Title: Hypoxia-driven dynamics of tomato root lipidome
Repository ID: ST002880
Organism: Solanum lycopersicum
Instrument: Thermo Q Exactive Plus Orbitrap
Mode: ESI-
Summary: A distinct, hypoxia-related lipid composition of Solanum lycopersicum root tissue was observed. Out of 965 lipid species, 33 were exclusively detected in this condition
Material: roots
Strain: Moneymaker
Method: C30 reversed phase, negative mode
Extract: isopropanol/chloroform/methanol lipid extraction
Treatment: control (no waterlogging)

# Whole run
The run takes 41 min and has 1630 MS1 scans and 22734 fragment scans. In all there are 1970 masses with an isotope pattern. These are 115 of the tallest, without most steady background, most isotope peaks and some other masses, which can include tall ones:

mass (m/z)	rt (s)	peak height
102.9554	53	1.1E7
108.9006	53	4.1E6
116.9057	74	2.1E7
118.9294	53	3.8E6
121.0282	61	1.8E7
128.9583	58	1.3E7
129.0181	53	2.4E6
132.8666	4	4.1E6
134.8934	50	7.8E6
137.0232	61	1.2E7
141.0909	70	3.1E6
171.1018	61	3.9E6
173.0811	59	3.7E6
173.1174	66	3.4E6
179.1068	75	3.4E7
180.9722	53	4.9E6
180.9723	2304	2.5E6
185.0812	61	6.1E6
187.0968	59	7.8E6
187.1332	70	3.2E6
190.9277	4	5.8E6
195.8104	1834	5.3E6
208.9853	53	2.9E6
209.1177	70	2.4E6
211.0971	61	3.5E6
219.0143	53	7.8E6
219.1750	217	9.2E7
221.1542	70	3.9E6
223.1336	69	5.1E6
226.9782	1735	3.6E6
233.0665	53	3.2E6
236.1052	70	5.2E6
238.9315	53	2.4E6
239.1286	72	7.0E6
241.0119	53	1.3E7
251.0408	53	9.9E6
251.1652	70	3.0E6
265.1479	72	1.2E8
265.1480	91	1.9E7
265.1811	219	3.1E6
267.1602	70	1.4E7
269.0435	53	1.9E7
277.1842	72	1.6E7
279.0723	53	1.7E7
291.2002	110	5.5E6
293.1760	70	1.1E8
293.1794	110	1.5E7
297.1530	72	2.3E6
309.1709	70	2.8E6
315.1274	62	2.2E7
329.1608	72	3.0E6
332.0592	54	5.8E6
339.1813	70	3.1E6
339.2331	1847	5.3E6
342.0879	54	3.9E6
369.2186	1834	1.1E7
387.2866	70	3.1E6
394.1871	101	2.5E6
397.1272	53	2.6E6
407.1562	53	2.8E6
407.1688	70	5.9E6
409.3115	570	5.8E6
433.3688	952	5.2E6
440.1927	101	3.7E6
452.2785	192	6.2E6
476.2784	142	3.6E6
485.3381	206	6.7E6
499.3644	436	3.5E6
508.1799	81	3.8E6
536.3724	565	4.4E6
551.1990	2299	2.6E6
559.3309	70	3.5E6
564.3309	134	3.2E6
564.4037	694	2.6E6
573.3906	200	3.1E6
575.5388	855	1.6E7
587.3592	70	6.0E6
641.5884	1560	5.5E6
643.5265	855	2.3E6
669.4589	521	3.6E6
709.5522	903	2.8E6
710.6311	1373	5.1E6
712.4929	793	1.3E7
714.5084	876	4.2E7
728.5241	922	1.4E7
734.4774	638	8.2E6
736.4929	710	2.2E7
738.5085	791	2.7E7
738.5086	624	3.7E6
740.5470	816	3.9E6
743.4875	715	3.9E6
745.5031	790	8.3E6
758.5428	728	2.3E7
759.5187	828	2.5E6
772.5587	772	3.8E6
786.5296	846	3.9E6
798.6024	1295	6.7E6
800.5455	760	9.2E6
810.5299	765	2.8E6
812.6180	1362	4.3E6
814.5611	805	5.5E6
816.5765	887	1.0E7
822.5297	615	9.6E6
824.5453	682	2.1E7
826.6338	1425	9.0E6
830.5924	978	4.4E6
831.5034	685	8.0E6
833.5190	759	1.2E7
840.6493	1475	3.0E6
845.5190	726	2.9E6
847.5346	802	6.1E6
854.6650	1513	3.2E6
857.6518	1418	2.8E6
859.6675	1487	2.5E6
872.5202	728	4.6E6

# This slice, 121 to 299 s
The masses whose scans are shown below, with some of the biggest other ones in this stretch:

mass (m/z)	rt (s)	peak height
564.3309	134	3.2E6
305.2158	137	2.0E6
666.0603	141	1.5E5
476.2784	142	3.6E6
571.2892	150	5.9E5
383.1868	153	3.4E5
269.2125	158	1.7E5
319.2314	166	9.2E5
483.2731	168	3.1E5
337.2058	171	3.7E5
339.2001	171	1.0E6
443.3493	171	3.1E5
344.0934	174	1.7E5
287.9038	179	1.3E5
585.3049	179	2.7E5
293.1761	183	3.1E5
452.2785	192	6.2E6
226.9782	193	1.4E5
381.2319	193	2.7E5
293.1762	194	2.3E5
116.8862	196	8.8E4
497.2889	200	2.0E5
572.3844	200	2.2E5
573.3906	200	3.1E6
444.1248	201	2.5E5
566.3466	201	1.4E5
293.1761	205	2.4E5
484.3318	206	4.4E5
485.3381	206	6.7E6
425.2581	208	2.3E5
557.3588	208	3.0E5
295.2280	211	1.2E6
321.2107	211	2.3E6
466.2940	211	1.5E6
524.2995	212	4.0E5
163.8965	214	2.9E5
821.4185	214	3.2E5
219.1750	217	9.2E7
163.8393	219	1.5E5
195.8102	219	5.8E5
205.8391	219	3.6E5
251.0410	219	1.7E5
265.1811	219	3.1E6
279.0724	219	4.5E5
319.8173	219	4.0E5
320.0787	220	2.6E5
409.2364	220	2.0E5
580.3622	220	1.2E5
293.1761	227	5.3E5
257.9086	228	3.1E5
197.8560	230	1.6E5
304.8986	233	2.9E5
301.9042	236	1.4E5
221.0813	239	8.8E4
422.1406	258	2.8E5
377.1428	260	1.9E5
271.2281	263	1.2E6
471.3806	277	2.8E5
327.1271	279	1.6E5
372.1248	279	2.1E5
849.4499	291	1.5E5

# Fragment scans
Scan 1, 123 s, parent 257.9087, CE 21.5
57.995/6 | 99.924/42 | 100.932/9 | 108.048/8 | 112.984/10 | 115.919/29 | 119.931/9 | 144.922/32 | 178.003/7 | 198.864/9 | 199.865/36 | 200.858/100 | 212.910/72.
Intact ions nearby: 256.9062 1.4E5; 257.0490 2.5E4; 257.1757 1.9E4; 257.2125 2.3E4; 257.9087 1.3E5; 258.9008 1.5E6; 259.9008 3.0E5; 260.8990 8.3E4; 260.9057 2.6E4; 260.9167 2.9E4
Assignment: Likely inorganic or metal-containing ion.

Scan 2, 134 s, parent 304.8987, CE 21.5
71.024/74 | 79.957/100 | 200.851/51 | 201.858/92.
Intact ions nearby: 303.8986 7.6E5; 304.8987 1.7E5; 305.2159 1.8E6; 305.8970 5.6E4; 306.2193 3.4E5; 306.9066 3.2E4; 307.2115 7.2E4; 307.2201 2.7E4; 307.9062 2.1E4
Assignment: Likely inorganic or metal-containing ion. The spectrum may be mixed.

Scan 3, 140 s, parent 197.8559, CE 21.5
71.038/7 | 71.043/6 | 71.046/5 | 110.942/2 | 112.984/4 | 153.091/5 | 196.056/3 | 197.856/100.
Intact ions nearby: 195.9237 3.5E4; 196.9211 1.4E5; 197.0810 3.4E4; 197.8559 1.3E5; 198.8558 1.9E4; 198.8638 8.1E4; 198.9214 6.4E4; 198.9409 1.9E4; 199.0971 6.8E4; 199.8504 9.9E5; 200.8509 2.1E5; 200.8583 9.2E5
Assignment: Likely inorganic or metal-containing ion. A better scan would help confirm this.

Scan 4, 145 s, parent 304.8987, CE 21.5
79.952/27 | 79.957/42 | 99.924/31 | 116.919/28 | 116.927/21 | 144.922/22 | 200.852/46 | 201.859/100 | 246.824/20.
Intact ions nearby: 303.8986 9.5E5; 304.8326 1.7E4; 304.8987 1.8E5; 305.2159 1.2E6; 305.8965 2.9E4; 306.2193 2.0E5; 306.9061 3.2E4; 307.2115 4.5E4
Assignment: Likely inorganic or metal-containing ion. The spectrum may be mixed.

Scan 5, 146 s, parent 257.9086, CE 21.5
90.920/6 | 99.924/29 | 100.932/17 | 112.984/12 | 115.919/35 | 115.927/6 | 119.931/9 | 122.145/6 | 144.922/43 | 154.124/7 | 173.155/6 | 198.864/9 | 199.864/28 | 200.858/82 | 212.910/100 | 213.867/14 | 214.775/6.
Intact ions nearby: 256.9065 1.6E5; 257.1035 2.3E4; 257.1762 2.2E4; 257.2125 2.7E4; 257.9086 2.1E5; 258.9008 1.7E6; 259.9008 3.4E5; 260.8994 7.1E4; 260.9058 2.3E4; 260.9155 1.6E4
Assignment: Likely inorganic or metal-containing ion.

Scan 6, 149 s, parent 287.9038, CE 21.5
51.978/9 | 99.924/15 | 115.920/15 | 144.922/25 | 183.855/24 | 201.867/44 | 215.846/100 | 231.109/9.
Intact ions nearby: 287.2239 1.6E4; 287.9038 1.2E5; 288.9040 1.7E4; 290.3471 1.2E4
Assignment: Likely inorganic or metal-containing ion.

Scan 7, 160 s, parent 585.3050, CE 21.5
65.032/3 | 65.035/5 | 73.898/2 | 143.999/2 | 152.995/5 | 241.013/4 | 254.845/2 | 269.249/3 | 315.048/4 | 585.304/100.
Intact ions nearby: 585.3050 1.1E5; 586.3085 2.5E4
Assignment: LPI 17:0, C26H51O12P, [M-H]-; lysophosphatidylinositol by its class-specific fragments.
Peaks: 585.304: C26H50O12P- precursor; 315.048: C9H16O10P-; 269.249: C17H33O2-; 143.999: C5H5O3P-•

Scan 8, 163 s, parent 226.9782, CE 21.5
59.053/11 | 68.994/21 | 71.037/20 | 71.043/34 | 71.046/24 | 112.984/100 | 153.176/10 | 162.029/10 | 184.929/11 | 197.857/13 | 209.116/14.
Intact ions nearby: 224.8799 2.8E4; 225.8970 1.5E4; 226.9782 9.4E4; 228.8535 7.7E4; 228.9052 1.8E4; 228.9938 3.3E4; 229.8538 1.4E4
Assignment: Likely inorganic or metal-containing ion. A better scan would help confirm this.

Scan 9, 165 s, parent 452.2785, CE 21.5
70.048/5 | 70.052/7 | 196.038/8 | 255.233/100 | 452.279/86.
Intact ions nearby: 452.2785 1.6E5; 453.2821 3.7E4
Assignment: [M-H]- of LPE 16:0, C21H44NO7P (rule-based lipid annotation).
Peaks: 452.279: C21H43NO7P- precursor; 255.233: C16H31O2- (C5H12NO5P lost); 196.038: C5H11NO5P-

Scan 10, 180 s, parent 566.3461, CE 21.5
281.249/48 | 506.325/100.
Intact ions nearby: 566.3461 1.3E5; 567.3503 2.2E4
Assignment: Fragments are those of a lysophosphatidylcholine. Mass fits LPC 18:1, C26H52NO7P, as [M+HCOO]-.
Peaks: 506.325: C25H49NO7P- (C2H4O2 lost); 281.249: C18H33O2-

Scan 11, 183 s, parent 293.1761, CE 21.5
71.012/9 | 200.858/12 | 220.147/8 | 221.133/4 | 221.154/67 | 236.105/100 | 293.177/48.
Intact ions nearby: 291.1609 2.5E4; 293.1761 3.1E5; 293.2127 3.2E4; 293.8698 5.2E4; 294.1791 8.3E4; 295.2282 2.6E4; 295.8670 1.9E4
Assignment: C17H25O4-; most likely C17H26O4 as [M-H]-. No structure assigned.
Peaks: 293.177: C17H25O4- precursor; 236.105: C13H16O4-•; 221.154: C14H21O2- (C3H4O2 lost)
Possible structures for C17H26O4 [M-H]- (probability): CC(C)(C)C1=CC(O)(CCC(=O)O)C=C(C(C)(C)C)C1=O 0.37; CCOC(=O)C1=CC(O)(C(C)(C)C)C(=O)C(C(C)(C)C)=C1 0.04; (3,5-ditert-butyl-4-hydroxyphenyl) 3-hydroxypropanoate, CC(C)(C)c1cc(OC(=O)CCO)cc(C(C)(C)C)c1O 0.04; none of these 0.55

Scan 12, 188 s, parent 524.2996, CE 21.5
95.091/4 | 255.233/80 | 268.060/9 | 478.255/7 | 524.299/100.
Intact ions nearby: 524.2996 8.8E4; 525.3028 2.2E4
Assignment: Ion formula C24H47NO9P-; adduct and structure open. Likely class: Glycerophospholipids.
Peaks: 524.299: C24H47NO9P- precursor; 255.233: C16H31O2-

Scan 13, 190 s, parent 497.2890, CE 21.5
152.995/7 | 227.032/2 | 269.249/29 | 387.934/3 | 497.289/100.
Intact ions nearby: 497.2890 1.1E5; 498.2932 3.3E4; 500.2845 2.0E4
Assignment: C23H46O9P-; most likely C23H47O9P as [M-H]-. No structure assigned.
Peaks: 497.289: C23H46O9P- precursor; 269.249: C17H33O2-; 227.032: C6H12O7P-

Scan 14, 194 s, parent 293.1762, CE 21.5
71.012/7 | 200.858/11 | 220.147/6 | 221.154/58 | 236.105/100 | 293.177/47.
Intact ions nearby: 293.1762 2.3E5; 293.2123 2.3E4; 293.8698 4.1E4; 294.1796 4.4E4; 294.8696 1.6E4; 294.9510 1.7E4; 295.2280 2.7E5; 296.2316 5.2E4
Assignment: C17H25O4-; most likely C17H26O4 as [M-H]-. No structure assigned.
Peaks: 293.177: C17H25O4- precursor; 236.105: C13H16O4-•; 221.154: C14H21O2- (C3H4O2 lost)
Possible structures for C17H26O4 [M-H]- (probability): CC(C)(C)C1=CC(O)(CCC(=O)O)C=C(C(C)(C)C)C1=O 0.36; CCOC(=O)C1=CC(O)(C(C)(C)C)C(=O)C(C(C)(C)C)=C1 0.04; (3,5-ditert-butyl-4-hydroxyphenyl) 3-hydroxypropanoate, CC(C)(C)c1cc(OC(=O)CCO)cc(C(C)(C)C)c1O 0.04; none of these 0.56

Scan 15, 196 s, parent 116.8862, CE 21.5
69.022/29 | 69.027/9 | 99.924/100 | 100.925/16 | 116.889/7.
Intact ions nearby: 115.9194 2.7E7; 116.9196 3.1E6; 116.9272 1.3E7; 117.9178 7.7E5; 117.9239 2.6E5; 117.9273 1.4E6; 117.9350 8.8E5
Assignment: Likely inorganic or metal-containing ion. The spectrum may be mixed.

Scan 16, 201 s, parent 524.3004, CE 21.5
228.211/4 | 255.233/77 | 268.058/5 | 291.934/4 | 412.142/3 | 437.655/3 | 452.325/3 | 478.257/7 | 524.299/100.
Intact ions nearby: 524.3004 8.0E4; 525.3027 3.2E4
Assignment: Ion formula C24H47NO9P-; adduct and structure open. Likely class: Glycerophospholipids.
Peaks: 524.299: C24H47NO9P- precursor; 478.257: C22H41NO8P- (C2H6O lost); 268.058: C8H15NO7P-; 255.233: C16H31O2-

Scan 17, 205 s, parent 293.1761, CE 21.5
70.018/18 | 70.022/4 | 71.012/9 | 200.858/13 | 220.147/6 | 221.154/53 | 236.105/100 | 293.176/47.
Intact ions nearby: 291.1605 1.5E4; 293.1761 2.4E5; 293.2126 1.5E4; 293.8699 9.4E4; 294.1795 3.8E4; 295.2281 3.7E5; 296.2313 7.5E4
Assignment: C17H25O4-; most likely C17H26O4 as [M-H]-. No structure assigned.
Peaks: 293.176: C17H25O4- precursor; 236.105: C13H16O4-•; 221.154: C14H21O2- (C3H4O2 lost)
Possible structures for C17H26O4 [M-H]- (probability): CC(C)(C)C1=CC(O)(CCC(=O)O)C=C(C(C)(C)C)C1=O 0.36; CCOC(=O)C1=CC(O)(C(C)(C)C)C(=O)C(C(C)(C)C)=C1 0.04; (3,5-ditert-butyl-4-hydroxyphenyl) 3-hydroxypropanoate, CC(C)(C)c1cc(OC(=O)CCO)cc(C(C)(C)C)c1O 0.04; none of these 0.56

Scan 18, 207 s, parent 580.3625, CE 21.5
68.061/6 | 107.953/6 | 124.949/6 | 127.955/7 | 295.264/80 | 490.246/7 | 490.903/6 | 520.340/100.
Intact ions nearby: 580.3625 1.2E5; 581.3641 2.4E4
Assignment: LPC 19:1, C27H54NO7P, [M+HCOO]-; lysophosphatidylcholine by its class-specific fragments.
Peaks: 520.340: C26H51NO7P- (C2H4O2 lost); 295.264: C19H35O2-

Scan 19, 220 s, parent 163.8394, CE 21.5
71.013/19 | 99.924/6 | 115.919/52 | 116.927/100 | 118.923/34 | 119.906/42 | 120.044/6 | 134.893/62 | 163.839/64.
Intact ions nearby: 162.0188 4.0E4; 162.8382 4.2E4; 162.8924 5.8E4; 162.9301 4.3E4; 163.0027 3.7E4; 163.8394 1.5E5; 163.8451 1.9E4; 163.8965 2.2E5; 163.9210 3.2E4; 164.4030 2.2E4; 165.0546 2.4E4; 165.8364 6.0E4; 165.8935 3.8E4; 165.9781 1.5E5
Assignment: Likely inorganic or metal-containing ion. The spectrum may be mixed.

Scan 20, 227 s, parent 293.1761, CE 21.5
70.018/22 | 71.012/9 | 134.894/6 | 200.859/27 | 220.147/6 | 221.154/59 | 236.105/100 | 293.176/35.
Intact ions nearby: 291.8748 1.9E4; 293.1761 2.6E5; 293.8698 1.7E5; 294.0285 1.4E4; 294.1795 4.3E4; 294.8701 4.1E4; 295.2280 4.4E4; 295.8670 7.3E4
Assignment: C17H25O4-; most likely C17H26O4 as [M-H]-. No structure assigned.
Peaks: 293.176: C17H25O4- precursor; 236.105: C13H16O4-•; 221.154: C14H21O2- (C3H4O2 lost)
Possible structures for C17H26O4 [M-H]- (probability): CC(C)(C)C1=CC(O)(CCC(=O)O)C=C(C(C)(C)C)C1=O 0.36; CCOC(=O)C1=CC(O)(C(C)(C)C)C(=O)C(C(C)(C)C)=C1 0.04; (3,5-ditert-butyl-4-hydroxyphenyl) 3-hydroxypropanoate, CC(C)(C)c1cc(OC(=O)CCO)cc(C(C)(C)C)c1O 0.04; none of these 0.56

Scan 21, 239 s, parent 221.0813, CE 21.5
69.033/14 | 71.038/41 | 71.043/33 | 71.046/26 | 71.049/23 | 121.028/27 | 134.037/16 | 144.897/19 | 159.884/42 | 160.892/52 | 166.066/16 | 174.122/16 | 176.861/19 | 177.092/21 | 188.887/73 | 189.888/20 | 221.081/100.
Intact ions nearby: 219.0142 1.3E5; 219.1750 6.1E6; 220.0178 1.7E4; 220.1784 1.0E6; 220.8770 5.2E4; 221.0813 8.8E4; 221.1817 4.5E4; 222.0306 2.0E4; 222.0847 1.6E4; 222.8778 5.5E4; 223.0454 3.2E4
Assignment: Ion formula probably C12H13O4-. The spectrum may be mixed.

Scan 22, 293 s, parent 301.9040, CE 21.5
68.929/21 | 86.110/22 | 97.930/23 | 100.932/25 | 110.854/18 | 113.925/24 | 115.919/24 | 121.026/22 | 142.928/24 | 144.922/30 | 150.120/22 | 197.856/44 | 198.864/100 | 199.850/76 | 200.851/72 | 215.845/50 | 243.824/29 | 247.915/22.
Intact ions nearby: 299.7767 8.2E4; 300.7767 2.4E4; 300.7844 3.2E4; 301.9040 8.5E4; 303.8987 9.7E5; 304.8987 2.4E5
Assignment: Likely inorganic or metal-containing ion.

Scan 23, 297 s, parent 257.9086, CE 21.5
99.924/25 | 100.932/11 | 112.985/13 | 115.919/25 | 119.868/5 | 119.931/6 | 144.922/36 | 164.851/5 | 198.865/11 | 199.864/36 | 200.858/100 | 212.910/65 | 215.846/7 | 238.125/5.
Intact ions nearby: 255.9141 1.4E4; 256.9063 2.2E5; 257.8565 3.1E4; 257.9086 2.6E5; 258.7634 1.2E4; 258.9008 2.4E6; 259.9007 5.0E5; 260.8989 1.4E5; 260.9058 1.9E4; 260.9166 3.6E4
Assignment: Likely inorganic or metal-containing ion.

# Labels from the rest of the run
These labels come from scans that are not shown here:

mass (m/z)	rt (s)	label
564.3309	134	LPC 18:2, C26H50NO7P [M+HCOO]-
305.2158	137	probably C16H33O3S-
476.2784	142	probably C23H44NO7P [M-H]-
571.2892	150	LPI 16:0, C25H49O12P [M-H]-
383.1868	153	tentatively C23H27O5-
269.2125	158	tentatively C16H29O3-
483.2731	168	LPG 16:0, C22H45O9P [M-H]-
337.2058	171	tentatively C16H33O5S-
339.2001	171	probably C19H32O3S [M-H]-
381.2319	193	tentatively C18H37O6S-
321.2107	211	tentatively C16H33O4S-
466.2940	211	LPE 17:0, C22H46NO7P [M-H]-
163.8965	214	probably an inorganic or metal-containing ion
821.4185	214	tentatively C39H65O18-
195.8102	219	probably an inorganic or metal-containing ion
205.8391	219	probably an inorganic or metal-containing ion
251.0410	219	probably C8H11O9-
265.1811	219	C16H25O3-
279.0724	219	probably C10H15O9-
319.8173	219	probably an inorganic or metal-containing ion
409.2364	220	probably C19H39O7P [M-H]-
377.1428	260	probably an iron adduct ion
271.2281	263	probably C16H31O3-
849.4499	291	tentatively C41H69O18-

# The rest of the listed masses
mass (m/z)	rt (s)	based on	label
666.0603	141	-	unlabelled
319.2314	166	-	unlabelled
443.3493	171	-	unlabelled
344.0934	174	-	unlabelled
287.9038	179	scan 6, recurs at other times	probably an inorganic or metal-containing ion (perhaps background, or a peak's tail)
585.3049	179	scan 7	LPI 17:0, C26H51O12P [M-H]-
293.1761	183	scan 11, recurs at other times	probably C17H26O4 [M-H]- (perhaps background, or a peak's tail)
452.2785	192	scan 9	LPE 16:0, C21H44NO7P [M-H]-
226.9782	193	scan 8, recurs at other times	probably an inorganic or metal-containing ion (perhaps background, or a peak's tail)
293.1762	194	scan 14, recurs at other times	probably C17H26O4 [M-H]- (perhaps background, or a peak's tail)
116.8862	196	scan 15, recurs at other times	probably an inorganic or metal-containing ion (perhaps background, or a peak's tail)
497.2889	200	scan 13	probably C23H47O9P [M-H]-
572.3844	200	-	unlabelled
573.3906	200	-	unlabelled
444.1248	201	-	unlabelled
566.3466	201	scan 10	LPC 18:1, C26H52NO7P [M+HCOO]-
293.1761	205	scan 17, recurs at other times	probably C17H26O4 [M-H]- (perhaps background, or a peak's tail)
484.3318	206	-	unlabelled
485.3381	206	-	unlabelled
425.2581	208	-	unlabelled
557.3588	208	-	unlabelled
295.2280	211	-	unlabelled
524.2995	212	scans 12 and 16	C24H47NO9P-
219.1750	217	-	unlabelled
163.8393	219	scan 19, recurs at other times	probably an inorganic or metal-containing ion (perhaps background, or a peak's tail)
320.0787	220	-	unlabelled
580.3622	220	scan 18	LPC 19:1, C27H54NO7P [M+HCOO]-
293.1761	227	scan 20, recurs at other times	probably C17H26O4 [M-H]- (perhaps background, or a peak's tail)
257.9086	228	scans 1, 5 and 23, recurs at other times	probably an inorganic or metal-containing ion (perhaps background, or a peak's tail)
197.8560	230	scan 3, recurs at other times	probably an inorganic or metal-containing ion (perhaps background, or a peak's tail)
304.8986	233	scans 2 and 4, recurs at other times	probably an inorganic or metal-containing ion (perhaps background, or a peak's tail)
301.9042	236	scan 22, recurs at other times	probably an inorganic or metal-containing ion (perhaps background, or a peak's tail)
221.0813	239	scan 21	tentatively C12H13O4- (the spectrum may be mixed)
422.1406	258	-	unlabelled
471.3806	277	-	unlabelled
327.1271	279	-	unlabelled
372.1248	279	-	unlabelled